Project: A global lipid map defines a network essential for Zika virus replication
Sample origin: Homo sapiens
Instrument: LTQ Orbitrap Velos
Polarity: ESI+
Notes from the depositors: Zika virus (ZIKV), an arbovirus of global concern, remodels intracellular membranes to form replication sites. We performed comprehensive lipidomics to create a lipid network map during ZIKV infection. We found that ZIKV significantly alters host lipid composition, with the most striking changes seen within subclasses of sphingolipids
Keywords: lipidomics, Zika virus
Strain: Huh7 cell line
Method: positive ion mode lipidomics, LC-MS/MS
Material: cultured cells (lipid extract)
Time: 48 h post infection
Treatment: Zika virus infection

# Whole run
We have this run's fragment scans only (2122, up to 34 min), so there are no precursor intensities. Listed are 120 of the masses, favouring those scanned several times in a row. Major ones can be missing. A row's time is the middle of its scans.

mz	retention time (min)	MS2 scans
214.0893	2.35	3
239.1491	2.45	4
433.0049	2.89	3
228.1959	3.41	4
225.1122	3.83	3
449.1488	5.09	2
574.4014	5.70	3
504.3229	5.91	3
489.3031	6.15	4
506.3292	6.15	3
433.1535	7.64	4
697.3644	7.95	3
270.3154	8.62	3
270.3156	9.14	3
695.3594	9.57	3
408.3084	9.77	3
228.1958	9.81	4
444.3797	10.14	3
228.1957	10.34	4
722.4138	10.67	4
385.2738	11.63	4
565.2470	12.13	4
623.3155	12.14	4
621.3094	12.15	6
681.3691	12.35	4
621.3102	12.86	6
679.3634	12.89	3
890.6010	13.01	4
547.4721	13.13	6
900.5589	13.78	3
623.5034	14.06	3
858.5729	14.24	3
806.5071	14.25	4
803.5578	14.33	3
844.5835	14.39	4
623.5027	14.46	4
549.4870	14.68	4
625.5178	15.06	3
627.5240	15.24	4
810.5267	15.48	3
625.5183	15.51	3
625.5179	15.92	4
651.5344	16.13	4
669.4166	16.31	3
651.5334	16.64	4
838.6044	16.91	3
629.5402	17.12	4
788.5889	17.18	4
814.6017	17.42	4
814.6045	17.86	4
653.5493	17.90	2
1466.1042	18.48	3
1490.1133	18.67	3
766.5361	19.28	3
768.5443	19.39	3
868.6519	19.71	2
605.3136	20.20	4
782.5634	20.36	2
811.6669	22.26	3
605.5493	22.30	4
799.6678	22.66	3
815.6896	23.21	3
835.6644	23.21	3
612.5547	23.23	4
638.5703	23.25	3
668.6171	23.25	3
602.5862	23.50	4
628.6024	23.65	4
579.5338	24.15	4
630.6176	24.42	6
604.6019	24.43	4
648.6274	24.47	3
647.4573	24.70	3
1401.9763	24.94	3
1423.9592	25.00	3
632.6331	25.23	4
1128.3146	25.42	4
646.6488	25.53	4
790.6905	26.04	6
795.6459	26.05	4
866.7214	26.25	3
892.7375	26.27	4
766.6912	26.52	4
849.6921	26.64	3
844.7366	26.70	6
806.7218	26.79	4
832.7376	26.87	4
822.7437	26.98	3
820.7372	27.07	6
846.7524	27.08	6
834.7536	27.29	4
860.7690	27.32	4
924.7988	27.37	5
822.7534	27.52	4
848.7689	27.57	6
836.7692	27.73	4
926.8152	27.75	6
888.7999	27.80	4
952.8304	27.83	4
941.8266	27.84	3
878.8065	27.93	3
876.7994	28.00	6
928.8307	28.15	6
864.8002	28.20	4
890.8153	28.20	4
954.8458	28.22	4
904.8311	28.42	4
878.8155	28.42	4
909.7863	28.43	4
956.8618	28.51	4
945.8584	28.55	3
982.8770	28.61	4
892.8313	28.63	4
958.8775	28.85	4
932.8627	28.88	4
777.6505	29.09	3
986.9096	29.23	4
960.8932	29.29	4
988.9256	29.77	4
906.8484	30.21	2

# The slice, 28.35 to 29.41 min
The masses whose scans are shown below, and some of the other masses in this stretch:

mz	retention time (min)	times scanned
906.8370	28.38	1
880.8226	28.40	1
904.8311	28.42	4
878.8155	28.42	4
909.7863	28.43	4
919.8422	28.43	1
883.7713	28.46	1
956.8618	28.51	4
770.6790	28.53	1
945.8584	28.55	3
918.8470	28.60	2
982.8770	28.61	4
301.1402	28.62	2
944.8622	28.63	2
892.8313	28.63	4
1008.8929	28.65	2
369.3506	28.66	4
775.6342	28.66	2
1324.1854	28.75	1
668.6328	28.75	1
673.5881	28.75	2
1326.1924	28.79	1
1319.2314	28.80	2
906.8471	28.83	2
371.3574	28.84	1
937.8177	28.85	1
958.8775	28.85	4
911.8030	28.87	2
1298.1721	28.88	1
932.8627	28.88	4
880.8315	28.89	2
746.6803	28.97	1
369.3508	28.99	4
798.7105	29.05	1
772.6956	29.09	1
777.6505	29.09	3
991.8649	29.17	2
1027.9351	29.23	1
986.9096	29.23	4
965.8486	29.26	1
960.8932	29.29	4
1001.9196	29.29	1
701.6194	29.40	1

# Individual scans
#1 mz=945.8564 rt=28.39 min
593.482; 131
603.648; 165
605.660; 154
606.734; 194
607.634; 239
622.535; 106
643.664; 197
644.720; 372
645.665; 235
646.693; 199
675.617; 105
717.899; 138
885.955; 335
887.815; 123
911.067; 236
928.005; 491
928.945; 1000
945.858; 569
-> Composition C59H113N2O6+; not identified further. This ion alone may not settle the call.

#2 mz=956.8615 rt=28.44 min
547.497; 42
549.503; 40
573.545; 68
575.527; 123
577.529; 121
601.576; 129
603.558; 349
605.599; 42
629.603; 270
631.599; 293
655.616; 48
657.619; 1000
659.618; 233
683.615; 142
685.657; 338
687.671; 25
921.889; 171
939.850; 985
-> Composition C61H114NO6+; not identified further. Estimated probability 0.96. Class: Glycerolipids.
Peaks: 573.545 C35H73O5+; 575.527 C37H69NO3+•; 601.576 C37H77O5+; 657.619 C44H81O3+; 659.618 C40H83O6+; 683.615 C42H83O6+

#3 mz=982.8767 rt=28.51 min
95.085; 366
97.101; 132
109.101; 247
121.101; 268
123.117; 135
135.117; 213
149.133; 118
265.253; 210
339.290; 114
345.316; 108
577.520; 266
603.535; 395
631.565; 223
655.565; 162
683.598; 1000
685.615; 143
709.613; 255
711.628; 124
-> Level 3: TG 60:5 | C63H112O6 | [M+NH4]+. Only the total of carbons and double bonds is known.
Peaks: 95.085 C7H11+; 97.101 C7H13+; 109.101 C8H13+; 121.101 C9H13+; 123.117 C9H15+; 135.117 C10H15+; 149.133 C11H17+; 265.253 C18H33O+; 339.290 C21H39O3+; 345.316 C24H41O+; 577.520 C37H69O4+; 603.535 C39H71O4+; 631.565 C41H75O4+; 655.565 C43H75O4+; 683.598 C45H79O4+; 685.615 C45H81O4+; 709.613 C47H81O4+; 711.628 C47H83O4+

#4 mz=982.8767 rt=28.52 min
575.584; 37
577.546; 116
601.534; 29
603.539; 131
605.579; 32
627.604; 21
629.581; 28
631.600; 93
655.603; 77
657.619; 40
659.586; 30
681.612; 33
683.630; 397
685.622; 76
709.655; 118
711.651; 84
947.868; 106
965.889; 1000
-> Composition C63H116NO6+; not identified further. Much of the strong signal is not assigned to this ion.

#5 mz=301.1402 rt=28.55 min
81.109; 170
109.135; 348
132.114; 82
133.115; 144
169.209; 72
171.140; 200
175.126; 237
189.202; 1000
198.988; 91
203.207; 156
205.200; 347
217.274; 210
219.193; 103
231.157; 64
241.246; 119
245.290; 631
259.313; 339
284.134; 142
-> Best ion formula, uncertain: C16H22NaO4+. A better scan would help confirm this.

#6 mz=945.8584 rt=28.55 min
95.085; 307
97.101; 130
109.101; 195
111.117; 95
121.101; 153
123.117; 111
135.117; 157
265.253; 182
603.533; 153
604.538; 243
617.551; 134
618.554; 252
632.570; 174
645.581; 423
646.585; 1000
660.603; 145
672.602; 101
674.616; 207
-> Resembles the [M+NH4]+ spectrum of TG 55:3 (m/z 916.8328); the precursor differs by +CH3N. So [M+NH4]+ of C59H109NO6. The scaffold is a hypothesis.
Peaks: 95.085 C7H11+; 97.101 C7H13+; 109.101 C8H13+; 111.117 C8H15+; 121.101 C9H13+; 123.117 C9H15+; 135.117 C10H15+; 265.253 C18H33O+; 603.533 C39H71O4+; 617.551 C40H73O4+; 645.581 C42H77O4+

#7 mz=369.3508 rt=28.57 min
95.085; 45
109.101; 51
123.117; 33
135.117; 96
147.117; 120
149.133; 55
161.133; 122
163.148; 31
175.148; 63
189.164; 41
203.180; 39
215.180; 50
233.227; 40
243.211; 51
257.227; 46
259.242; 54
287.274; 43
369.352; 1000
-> Composition C27H45+; not identified further. Estimated probability 1.00. Class: Steroids and steroid derivatives.
Peaks: 95.085 C7H11+; 109.101 C8H13+; 123.117 C9H15+; 135.117 C10H15+; 147.117 C11H15+; 149.133 C11H17+; 161.133 C12H17+; 163.148 C12H19+; 175.148 C13H19+; 189.164 C14H21+; 203.180 C15H23+; 215.180 C16H23+; 233.227 C17H29+; 243.211 C18H27+; 257.227 C19H29+; 259.242 C19H31+; 287.274 C21H35+ (C6H10 lost); 369.352 C27H45+ (precursor)

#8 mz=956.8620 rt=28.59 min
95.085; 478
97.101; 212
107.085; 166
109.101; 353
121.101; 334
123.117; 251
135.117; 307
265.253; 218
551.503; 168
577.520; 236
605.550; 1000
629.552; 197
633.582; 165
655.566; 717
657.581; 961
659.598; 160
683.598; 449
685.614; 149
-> Level 3: TG 58:4 | C61H110O6 | [M+NH4]+.
Peaks: 95.085 C7H11+; 97.101 C7H13+; 107.085 C8H11+; 109.101 C8H13+; 121.101 C9H13+; 123.117 C9H15+; 135.117 C10H15+; 265.253 C18H33O+; 551.503 C35H67O4+; 577.520 C37H69O4+; 605.550 C39H73O4+; 629.552 C41H73O4+; 633.582 C41H77O4+; 655.566 C43H75O4+; 657.581 C43H77O4+; 659.598 C43H79O4+; 683.598 C45H79O4+; 685.614 C45H81O4+

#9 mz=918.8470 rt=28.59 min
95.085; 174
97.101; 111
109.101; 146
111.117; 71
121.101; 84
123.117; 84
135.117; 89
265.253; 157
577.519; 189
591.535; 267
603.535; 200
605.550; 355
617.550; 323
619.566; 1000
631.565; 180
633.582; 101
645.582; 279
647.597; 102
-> [M+NH4]+ of TG 55:2, C58H108O6 (rule-based lipid annotation).
Peaks: 95.085 C7H11+; 97.101 C7H13+; 109.101 C8H13+; 111.117 C8H15+; 121.101 C9H13+; 123.117 C9H15+; 135.117 C10H15+; 265.253 C18H33O+; 577.519 C37H69O4+; 591.535 C38H71O4+; 603.535 C39H71O4+; 605.550 C39H73O4+; 617.550 C40H73O4+; 619.566 C40H75O4+; 631.565 C41H75O4+; 633.582 C41H77O4+; 645.582 C42H77O4+; 647.597 C42H79O4+

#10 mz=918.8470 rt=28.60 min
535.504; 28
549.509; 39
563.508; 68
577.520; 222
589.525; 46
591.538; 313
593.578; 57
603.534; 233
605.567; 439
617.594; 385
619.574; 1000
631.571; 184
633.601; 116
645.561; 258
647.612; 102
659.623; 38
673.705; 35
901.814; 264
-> Composition C58H112NO6+; not identified further.

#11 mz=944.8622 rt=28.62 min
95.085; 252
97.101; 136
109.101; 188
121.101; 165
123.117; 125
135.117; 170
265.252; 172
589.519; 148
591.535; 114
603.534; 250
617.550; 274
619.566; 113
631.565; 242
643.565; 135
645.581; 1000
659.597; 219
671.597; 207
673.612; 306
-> Level 3: TG 57:3 | C60H110O6 | [M+NH4]+. Sum composition; the individual chains are not resolved.
Peaks: 95.085 C7H11+; 97.101 C7H13+; 109.101 C8H13+; 121.101 C9H13+; 123.117 C9H15+; 135.117 C10H15+; 265.252 C18H33O+; 589.519 C38H69O4+; 591.535 C38H71O4+; 603.534 C39H71O4+; 617.550 C40H73O4+; 619.566 C40H75O4+; 631.565 C41H75O4+; 643.565 C42H75O4+; 645.581 C42H77O4+; 659.597 C43H79O4+; 671.597 C44H79O4+; 673.612 C44H81O4+

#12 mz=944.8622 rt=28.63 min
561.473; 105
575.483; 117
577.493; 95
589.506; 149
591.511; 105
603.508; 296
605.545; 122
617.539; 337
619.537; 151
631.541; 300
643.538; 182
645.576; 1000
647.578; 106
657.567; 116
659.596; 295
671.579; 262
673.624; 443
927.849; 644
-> Composition C60H114NO6+; not identified further.

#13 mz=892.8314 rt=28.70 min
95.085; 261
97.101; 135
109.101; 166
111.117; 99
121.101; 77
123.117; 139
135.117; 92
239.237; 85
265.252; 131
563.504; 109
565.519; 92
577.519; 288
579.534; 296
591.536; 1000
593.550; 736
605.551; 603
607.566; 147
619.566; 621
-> Lipid: TG 53:1 (C56H106O6, [M+NH4]+). Sum composition; the individual chains are not resolved.
Peaks: 95.085 C7H11+; 97.101 C7H13+; 109.101 C8H13+; 111.117 C8H15+; 121.101 C9H13+; 123.117 C9H15+; 135.117 C10H15+; 239.237 C16H31O+; 265.252 C18H33O+; 563.504 C36H67O4+; 565.519 C36H69O4+; 577.519 C37H69O4+; 579.534 C37H71O4+; 591.536 C38H71O4+; 593.550 C38H73O4+; 605.551 C39H73O4+; 607.566 C39H75O4+; 619.566 C40H75O4+

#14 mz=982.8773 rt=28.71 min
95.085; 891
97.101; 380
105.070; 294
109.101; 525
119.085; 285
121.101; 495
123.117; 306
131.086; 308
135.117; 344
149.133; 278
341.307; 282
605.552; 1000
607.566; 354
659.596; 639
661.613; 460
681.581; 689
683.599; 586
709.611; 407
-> Composition C63H116NO6+; not identified further. Estimated probability 1.00. Class: Glycerolipids.
Peaks: 95.085 C7H11+; 97.101 C7H13+; 105.070 C8H9+; 109.101 C8H13+; 119.085 C9H11+; 121.101 C9H13+; 123.117 C9H15+; 131.086 C10H11+; 135.117 C10H15+; 149.133 C11H17+; 341.307 C24H39N+•; 605.552 C39H73O4+; 607.566 C39H75O4+; 659.596 C43H79O4+; 661.613 C43H81O4+; 681.581 C45H77O4+; 683.599 C45H79O4+; 709.611 C47H81O4+

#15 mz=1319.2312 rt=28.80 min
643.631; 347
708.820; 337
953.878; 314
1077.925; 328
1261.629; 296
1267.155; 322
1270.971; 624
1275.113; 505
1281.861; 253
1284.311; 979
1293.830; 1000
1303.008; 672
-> Composition C90H160NO4+; not identified further. This ion alone may not settle the call. Much of the strong signal is not assigned to this ion.

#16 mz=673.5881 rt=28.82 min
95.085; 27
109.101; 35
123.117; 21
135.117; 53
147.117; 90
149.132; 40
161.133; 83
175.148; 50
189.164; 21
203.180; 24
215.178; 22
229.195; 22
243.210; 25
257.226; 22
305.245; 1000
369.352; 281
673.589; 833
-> Likely formula C45H78O2 ([M+Na]+, ion C45H78NaO2+). Estimated probability 0.97. Class: Steroids and steroid derivatives.
Peaks: 135.117 C10H15+; 147.117 C11H15+; 161.133 C12H17+; 175.148 C13H19+; 305.245 C18H34NaO2+; 369.352 C27H45+; 673.589 C45H78NaO2+ (precursor)

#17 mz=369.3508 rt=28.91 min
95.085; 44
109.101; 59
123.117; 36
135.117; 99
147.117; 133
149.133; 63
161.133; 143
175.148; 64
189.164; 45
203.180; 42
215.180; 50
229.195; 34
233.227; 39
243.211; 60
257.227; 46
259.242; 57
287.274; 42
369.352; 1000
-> Composition C27H45+; not identified further. Estimated probability 1.00. Class: Steroids and steroid derivatives.
Peaks: 95.085 C7H11+; 109.101 C8H13+; 123.117 C9H15+; 135.117 C10H15+; 147.117 C11H15+; 149.133 C11H17+; 161.133 C12H17+; 175.148 C13H19+; 189.164 C14H21+; 203.180 C15H23+; 215.180 C16H23+; 229.195 C17H25+; 233.227 C17H29+; 243.211 C18H27+; 257.227 C19H29+; 259.242 C19H31+; 287.274 C21H35+ (C6H10 lost); 369.352 C27H45+ (precursor)

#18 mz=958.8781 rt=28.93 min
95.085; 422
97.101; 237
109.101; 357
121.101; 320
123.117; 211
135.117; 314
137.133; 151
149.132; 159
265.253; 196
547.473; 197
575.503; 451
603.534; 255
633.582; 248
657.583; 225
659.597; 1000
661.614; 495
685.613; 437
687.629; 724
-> triacylglycerol; TG 58:3; C61H112O6; [M+NH4]+. Only the total of carbons and double bonds is known.
Peaks: 95.085 C7H11+; 97.101 C7H13+; 109.101 C8H13+; 121.101 C9H13+; 123.117 C9H15+; 135.117 C10H15+; 137.133 C10H17+; 149.132 C11H17+; 265.253 C18H33O+; 547.473 C35H63O4+; 575.503 C37H67O4+; 603.534 C39H71O4+; 633.582 C41H77O4+; 657.583 C43H77O4+; 659.597 C43H79O4+; 661.614 C43H81O4+; 685.613 C45H81O4+; 687.629 C45H83O4+

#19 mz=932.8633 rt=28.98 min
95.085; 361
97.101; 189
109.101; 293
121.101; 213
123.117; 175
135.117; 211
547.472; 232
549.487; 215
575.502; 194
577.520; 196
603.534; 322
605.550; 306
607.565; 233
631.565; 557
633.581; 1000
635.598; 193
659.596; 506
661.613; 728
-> [M+NH4]+ of TG 56:2, C59H110O6 (rule-based lipid annotation). Sum composition; the individual chains are not resolved.
Peaks: 95.085 C7H11+; 97.101 C7H13+; 109.101 C8H13+; 121.101 C9H13+; 123.117 C9H15+; 135.117 C10H15+; 547.472 C35H63O4+; 549.487 C35H65O4+; 575.502 C37H67O4+; 577.520 C37H69O4+; 603.534 C39H71O4+; 605.550 C39H73O4+; 607.565 C39H75O4+; 631.565 C41H75O4+; 633.581 C41H77O4+; 635.598 C41H79O4+; 659.596 C43H79O4+; 661.613 C43H81O4+

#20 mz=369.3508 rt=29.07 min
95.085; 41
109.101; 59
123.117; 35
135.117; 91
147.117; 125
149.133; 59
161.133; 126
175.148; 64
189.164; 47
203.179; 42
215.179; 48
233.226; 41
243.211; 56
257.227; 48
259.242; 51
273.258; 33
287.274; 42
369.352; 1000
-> Composition C27H45+; not identified further. Estimated probability 1.00. Class: Steroids and steroid derivatives.
Peaks: 95.085 C7H11+; 109.101 C8H13+; 123.117 C9H15+; 135.117 C10H15+; 147.117 C11H15+; 149.133 C11H17+; 161.133 C12H17+; 175.148 C13H19+; 189.164 C14H21+; 203.179 C15H23+; 215.179 C16H23+; 233.226 C17H29+; 243.211 C18H27+; 257.227 C19H29+; 259.242 C19H31+; 273.258 C20H33+ (C7H12 lost); 287.274 C21H35+ (C6H10 lost); 369.352 C27H45+ (precursor)

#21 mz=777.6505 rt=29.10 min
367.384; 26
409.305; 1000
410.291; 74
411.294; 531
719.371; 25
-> Best ion formula, uncertain: C53H86NaO2+. This ion alone may not settle the call.

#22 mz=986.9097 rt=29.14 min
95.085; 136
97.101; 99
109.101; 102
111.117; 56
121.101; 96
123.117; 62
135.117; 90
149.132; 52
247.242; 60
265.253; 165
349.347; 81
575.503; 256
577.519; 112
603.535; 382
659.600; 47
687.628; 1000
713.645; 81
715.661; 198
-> triacylglycerol; TG 60:3; C63H116O6; [M+NH4]+.
Peaks: 95.085 C7H11+; 97.101 C7H13+; 109.101 C8H13+; 111.117 C8H15+; 121.101 C9H13+; 123.117 C9H15+; 135.117 C10H15+; 149.132 C11H17+; 247.242 C18H31+; 265.253 C18H33O+; 349.347 C24H45O+; 575.503 C37H67O4+; 577.519 C37H69O4+; 603.535 C39H71O4+; 659.600 C43H79O4+; 687.628 C45H83O4+; 713.645 C47H85O4+; 715.661 C47H87O4+

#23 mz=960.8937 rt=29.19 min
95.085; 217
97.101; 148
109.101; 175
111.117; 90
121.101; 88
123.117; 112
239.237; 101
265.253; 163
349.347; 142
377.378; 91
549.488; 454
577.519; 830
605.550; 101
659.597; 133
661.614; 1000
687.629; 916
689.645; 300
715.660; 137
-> Level 3: TG 58:2 | C61H114O6 | [M+NH4]+. Only the total of carbons and double bonds is known.
Peaks: 95.085 C7H11+; 97.101 C7H13+; 109.101 C8H13+; 111.117 C8H15+; 121.101 C9H13+; 123.117 C9H15+; 239.237 C16H31O+; 265.253 C18H33O+; 349.347 C24H45O+; 377.378 C26H49O+; 549.488 C35H65O4+; 577.519 C37H69O4+; 605.550 C39H73O4+; 659.597 C43H79O4+; 661.614 C43H81O4+; 687.629 C45H83O4+; 689.645 C45H85O4+; 715.660 C47H87O4+

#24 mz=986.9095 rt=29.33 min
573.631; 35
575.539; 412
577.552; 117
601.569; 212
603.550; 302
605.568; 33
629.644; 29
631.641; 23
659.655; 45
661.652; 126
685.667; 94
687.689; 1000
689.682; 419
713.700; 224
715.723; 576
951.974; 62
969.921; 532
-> Composition C63H120NO6+; not identified further. Estimated probability 0.93.
Peaks: 575.539 C38H71O3+; 661.652 C44H85O3+; 689.682 C46H89O3+; 713.700 C45H93O5+

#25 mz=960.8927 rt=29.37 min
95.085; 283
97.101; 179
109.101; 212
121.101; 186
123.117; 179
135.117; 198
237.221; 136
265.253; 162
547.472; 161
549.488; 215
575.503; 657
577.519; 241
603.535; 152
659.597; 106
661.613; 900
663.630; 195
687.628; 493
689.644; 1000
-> [M+NH4]+ of TG 58:2, C61H114O6 (rule-based lipid annotation). Sum composition; the individual chains are not resolved.
Peaks: 95.085 C7H11+; 97.101 C7H13+; 109.101 C8H13+; 121.101 C9H13+; 123.117 C9H15+; 135.117 C10H15+; 237.221 C16H29O+; 265.253 C18H33O+; 547.472 C35H63O4+; 549.488 C35H65O4+; 575.503 C37H67O4+; 577.519 C37H69O4+; 603.535 C39H71O4+; 659.597 C43H79O4+; 661.613 C43H81O4+; 663.630 C43H83O4+; 687.628 C45H83O4+; 689.644 C45H85O4+

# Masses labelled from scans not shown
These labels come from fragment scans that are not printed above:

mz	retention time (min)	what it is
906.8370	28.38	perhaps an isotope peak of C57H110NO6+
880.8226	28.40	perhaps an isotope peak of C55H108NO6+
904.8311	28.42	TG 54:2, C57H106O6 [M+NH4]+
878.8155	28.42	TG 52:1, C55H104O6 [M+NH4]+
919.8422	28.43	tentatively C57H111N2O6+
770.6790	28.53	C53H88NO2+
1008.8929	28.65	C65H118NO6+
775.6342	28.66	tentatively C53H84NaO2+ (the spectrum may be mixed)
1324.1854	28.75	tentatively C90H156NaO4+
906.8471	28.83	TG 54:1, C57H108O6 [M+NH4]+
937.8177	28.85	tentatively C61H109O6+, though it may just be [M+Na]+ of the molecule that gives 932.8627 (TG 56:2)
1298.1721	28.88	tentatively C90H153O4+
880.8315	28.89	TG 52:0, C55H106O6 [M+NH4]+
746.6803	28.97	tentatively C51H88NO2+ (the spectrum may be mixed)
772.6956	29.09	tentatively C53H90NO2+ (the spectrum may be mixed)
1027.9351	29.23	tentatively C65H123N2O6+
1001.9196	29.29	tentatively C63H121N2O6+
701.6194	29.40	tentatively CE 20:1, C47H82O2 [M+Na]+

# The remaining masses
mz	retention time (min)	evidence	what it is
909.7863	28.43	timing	probably [M+Na]+ of the molecule that gives 904.8311 (TG 54:2)
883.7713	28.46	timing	probably [M+Na]+ of the molecule that gives 878.8155 (TG 52:1)
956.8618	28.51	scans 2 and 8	TG 58:4, C61H110O6 [M+NH4]+
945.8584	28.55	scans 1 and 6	probably C59H109NO6 [M+NH4]+
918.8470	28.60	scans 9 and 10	TG 55:2, C58H108O6 [M+NH4]+
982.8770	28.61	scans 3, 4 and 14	TG 60:5, C63H112O6 [M+NH4]+
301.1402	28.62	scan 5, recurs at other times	tentatively C16H22NaO4+ (perhaps background, or a peak's tail)
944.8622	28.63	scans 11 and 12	TG 57:3, C60H110O6 [M+NH4]+
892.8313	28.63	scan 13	TG 53:1, C56H106O6 [M+NH4]+
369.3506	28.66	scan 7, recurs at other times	C27H45+ (perhaps background, or a peak's tail)
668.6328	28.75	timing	probably [M+NH4]+ of the molecule that gives 673.5881 (C45H78O2)
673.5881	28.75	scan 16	probably C45H78O2 [M+Na]+
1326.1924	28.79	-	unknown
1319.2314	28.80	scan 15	probably C90H160NO4+ (the spectrum may be mixed)
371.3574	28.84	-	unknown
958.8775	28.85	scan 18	TG 58:3, C61H112O6 [M+NH4]+
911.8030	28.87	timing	probably [M+Na]+ of the molecule that gives 906.8471 (TG 54:1)
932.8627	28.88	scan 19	TG 56:2, C59H110O6 [M+NH4]+
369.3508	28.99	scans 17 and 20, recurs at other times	C27H45+ (perhaps background, or a peak's tail)
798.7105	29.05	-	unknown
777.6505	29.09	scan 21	tentatively C53H86NaO2+
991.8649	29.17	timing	probably [M+Na]+ of the molecule that gives 986.9096 (TG 60:3)
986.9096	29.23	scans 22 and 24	TG 60:3, C63H116O6 [M+NH4]+
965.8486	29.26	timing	probably [M+Na]+ of the molecule that gives 960.8932 (TG 58:2)
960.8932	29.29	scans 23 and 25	TG 58:2, C61H114O6 [M+NH4]+

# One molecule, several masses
- At 28.42 min, 2 masses probably come from one molecule, TG 54:2 (C57H106O6): 904.8311 [M+NH4]+ and 909.7863 [M+Na]+.
- At 28.42 min, 2 masses probably come from one molecule, TG 52:1 (C55H104O6): 878.8155 [M+NH4]+ and 883.7713 [M+Na]+.
- At 28.75 min, 2 masses probably come from one molecule, C45H78O2: 673.5881 [M+Na]+ and 668.6328 [M+NH4]+.
- At 28.83 min, 2 masses probably come from one molecule, TG 54:1 (C57H108O6): 906.8471 [M+NH4]+ and 911.8030 [M+Na]+.
- At 29.23 min, 2 masses probably come from one molecule, TG 60:3 (C63H116O6): 986.9096 [M+NH4]+ and 991.8649 [M+Na]+.
- At 29.29 min, 2 masses probably come from one molecule, TG 58:2 (C61H114O6): 960.8932 [M+NH4]+ and 965.8486 [M+Na]+.